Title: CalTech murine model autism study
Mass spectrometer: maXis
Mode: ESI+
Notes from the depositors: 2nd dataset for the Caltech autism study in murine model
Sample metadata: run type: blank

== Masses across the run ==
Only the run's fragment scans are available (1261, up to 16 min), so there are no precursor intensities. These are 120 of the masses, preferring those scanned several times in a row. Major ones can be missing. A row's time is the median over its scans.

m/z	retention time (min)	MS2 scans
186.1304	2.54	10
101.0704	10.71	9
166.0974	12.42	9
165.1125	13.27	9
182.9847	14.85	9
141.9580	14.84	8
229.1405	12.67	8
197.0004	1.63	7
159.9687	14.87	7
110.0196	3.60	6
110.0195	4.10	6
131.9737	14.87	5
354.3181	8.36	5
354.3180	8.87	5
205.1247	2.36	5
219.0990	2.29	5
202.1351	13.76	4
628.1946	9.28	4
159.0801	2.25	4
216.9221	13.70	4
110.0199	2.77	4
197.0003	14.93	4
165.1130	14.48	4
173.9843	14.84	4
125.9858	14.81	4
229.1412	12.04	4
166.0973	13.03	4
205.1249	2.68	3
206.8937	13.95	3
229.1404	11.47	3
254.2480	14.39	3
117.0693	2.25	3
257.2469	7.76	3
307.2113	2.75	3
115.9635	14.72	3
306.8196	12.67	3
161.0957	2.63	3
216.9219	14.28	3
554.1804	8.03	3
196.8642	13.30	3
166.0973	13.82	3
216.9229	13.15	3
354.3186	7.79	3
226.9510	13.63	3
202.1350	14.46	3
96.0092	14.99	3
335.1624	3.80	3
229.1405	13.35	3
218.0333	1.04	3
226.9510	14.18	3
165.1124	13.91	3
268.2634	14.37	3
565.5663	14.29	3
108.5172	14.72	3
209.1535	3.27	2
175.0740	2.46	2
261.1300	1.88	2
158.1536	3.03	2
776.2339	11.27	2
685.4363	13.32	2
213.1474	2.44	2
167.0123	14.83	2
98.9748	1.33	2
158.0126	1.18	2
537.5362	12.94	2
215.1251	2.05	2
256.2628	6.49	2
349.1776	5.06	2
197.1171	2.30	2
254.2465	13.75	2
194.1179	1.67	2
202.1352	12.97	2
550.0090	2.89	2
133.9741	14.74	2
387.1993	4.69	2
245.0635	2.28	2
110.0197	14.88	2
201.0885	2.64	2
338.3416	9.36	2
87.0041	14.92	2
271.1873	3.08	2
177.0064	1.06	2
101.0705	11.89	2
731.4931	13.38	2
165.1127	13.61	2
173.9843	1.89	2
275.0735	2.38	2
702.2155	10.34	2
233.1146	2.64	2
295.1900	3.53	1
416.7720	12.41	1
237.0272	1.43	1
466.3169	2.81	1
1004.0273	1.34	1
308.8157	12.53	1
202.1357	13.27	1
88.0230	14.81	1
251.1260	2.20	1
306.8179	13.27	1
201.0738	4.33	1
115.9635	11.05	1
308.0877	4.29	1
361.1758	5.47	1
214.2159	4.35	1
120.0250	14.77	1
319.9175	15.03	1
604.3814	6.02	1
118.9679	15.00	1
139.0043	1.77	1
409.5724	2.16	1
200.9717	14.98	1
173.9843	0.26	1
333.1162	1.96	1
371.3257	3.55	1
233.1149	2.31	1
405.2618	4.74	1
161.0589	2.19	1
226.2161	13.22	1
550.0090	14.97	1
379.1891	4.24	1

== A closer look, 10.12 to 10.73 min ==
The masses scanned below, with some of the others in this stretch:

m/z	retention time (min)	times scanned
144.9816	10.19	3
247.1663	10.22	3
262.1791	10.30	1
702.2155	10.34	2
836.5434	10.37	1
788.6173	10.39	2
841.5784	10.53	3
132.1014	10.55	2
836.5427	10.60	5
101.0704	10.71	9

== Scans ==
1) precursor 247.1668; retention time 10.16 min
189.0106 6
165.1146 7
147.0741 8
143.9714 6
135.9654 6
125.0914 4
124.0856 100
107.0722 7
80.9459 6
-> Ion formula C12H19N6+; adduct and structure open. A better scan would help confirm this.
Peak formulas, by exact mass: 124.0856: C6H10N3+ loss of C6H9N3

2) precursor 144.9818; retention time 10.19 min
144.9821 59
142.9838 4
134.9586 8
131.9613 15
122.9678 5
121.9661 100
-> Reads as inorganic or metal-containing ion.

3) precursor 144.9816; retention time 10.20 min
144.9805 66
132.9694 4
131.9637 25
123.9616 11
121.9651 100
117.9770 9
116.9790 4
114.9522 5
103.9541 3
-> Reads as inorganic or metal-containing ion.

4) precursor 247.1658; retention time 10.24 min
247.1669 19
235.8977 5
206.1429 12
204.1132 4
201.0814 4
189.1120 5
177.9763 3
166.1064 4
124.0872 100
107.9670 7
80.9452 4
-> Ion formula C12H19N6+; adduct and structure open. A better scan would help confirm this.
Peak formulas, by exact mass: 124.0872: C6H10N3+ loss of C6H9N3; 189.1120: C10H13N4+ loss of C2H6N2; 247.1669: C12H19N6+ precursor

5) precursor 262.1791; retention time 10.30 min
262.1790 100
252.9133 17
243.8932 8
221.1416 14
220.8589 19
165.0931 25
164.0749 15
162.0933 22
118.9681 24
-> Best ion formula, uncertain: C16H24NO2+. A better scan would help confirm this.

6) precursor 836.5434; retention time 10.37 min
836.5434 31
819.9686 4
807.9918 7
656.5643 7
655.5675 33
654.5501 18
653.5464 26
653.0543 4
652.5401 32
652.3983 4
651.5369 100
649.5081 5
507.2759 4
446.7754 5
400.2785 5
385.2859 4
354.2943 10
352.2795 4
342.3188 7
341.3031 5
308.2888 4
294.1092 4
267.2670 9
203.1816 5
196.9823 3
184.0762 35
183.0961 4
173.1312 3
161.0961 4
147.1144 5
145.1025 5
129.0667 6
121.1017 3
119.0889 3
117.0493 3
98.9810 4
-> Level 3: PS 40:6 | C46H78NO10P | [M+H]+.
Peak formulas, by exact mass: 267.2670: C18H35O+; 341.3031: C21H41O3+; 653.5464: C43H73O4+ loss of C3H6NO6P; 655.5675: C43H75O4+ loss of C3H4NO6P; 836.5434: C46H79NO10P+ precursor

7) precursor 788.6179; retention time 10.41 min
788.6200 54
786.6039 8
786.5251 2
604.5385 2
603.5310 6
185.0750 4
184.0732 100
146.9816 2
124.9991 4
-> Lipid PC 36:1 (C44H86NO8P, [M+H]+); chains and positions are not fixed.
Peak formulas, by exact mass: 124.9991: C2H6O4P+; 184.0732: C5H15NO4P+; 603.5310: C39H71O4+; 788.6200: C44H87NO8P+ precursor

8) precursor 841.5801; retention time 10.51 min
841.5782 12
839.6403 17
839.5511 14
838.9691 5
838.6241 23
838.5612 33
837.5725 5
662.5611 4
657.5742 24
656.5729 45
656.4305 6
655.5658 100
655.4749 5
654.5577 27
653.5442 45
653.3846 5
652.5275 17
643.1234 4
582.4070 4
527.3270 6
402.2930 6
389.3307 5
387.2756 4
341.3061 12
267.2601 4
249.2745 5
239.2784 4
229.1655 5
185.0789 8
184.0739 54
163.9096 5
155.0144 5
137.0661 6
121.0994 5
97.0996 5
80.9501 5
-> Probably PS 40:4, C46H82NO10P, as [M+H]+. The selected precursor is its M+1 isotope peak.

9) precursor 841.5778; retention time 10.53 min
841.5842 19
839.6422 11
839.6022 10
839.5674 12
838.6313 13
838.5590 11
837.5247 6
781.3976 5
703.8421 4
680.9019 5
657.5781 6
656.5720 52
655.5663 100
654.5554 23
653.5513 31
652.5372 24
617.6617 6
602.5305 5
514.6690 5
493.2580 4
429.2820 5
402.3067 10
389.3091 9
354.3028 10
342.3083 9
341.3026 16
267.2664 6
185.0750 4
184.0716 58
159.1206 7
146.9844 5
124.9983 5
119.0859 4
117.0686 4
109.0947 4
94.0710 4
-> Probably PS 40:4, C46H82NO10P, as [M+H]+. The selected precursor is its M+1 isotope peak.

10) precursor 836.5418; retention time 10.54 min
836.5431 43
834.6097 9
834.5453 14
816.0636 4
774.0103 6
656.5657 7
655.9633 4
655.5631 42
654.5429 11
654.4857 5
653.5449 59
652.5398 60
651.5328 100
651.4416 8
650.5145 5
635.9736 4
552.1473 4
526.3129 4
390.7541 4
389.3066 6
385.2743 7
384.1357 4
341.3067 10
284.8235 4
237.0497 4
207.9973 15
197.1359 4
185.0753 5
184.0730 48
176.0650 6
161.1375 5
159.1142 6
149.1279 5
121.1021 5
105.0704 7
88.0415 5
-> Fragments are those of a phosphatidylserine. Mass fits PS 40:6, C46H78NO10P, as [M+H]+. Sum composition; the individual chains are not resolved.
Peak formulas, by exact mass: 105.0704: C8H9+; 121.1021: C9H13+; 385.2743: C25H37O3+; 655.5631: C43H75O4+ loss of C3H4NO6P; 836.5431: C46H79NO10P+ precursor

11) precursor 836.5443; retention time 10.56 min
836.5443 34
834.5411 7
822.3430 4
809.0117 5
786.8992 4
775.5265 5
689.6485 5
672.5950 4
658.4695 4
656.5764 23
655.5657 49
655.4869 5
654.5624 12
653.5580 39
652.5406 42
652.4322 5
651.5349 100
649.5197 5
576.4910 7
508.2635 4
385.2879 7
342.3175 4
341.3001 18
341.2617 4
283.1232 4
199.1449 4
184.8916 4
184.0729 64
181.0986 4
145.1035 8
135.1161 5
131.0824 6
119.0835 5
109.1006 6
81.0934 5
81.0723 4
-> PS 40:6, C46H78NO10P, [M+H]+; phosphatidylserine by its class-specific fragments.
Peak formulas, by exact mass: 109.1006: C8H13+; 135.1161: C10H15+; 342.3175: C24H40N+; 652.4322: C36H63NO7P+ loss of C10H16O3; 655.5657: C43H75O4+ loss of C3H4NO6P; 775.5265: C45H76O8P+ loss of CH3NO2

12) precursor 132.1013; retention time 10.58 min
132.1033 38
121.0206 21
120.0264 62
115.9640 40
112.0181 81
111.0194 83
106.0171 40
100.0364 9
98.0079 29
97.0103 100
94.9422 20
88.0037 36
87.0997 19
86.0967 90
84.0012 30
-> Ion formula C6H14NO2+; adduct and structure open. Some main peaks are unassigned, so the spectrum may be mixed.

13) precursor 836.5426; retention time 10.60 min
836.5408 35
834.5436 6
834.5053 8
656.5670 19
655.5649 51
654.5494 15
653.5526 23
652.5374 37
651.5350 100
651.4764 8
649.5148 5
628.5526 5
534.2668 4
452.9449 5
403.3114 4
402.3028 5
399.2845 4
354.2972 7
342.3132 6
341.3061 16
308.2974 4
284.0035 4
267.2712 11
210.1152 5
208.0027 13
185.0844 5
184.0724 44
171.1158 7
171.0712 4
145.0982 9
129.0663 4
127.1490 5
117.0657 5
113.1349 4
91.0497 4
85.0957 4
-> Lipid: PS 40:6 (C46H78NO10P, [M+H]+).
Peak formulas, by exact mass: 127.1490: C9H19+; 171.1158: C13H15+; 341.3061: C21H41O3+; 342.3132: C24H40N+; 354.2972: C21H40NO3+; 653.5526: C43H73O4+ loss of C3H6NO6P; 655.5649: C43H75O4+ loss of C3H4NO6P; 836.5408: C46H79NO10P+ precursor

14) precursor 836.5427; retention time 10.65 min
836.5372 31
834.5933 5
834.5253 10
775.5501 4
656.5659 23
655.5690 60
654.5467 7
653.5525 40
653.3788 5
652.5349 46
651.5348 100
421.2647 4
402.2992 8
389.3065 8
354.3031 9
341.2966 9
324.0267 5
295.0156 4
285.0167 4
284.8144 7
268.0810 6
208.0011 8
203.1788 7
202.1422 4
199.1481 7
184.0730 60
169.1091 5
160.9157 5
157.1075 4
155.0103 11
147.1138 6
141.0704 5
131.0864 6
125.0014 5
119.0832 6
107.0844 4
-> [M+H]+ of PS 40:6, C46H78NO10P (rule-based lipid annotation). Only the total of carbons and double bonds is known.
Peak formulas, by exact mass: 107.0844: C8H11+; 131.0864: C10H11+; 141.0704: C11H9+; 155.0103: C3H8O5P+; 199.1481: C15H19+; 202.1422: C10H20NO3+; 203.1788: C15H23+; 268.0810: C12H14NO6+; 402.2992: C25H40NO3+; 653.3788: C35H58O9P+ loss of C11H21NO; 653.5525: C43H73O4+ loss of C3H6NO6P; 655.5690: C43H75O4+ loss of C3H4NO6P; 836.5372: C46H79NO10P+ precursor

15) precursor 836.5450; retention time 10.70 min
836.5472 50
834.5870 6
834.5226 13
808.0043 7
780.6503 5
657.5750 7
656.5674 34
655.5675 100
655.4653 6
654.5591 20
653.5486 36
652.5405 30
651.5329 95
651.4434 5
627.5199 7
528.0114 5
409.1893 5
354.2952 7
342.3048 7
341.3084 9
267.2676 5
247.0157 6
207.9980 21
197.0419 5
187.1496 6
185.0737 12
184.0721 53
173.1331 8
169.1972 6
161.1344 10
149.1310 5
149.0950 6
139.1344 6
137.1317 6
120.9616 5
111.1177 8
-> PS 40:6, C46H78NO10P, [M+H]+; phosphatidylserine by its class-specific fragments.
Peak formulas, by exact mass: 111.1177: C8H15+; 137.1317: C10H17+; 149.0950: C10H13O+; 149.1310: C11H17+; 173.1331: C13H17+; 267.2676: C18H35O+; 409.1893: C25H30O3P+; 652.5405: C39H75NO4P+ loss of C7H4O6; 653.5486: C43H73O4+ loss of C3H6NO6P; 655.5675: C43H75O4+ loss of C3H4NO6P; 836.5472: C46H79NO10P+ precursor

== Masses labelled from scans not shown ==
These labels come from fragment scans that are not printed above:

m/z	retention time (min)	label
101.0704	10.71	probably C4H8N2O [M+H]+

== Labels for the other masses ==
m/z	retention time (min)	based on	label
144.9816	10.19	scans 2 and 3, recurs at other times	probably an inorganic or metal-containing ion (perhaps background, or a peak's tail)
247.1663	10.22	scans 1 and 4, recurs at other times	probably C12H19N6+ (perhaps background, or a peak's tail)
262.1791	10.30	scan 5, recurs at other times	tentatively C16H24NO2+ (perhaps background, or a peak's tail)
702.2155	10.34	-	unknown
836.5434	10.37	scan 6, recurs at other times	PS 40:6, C46H78NO10P [M+H]+ (perhaps background, or a peak's tail)
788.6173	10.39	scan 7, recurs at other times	PC 36:1, C44H86NO8P [M+H]+ (perhaps background, or a peak's tail)
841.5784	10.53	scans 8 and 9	perhaps an isotope peak of C46H83NO10P+
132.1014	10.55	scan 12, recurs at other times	probably C6H14NO2+ (the spectrum may be mixed) (perhaps background, or a peak's tail)
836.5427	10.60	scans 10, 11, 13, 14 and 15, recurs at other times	PS 40:6, C46H78NO10P [M+H]+ (perhaps background, or a peak's tail)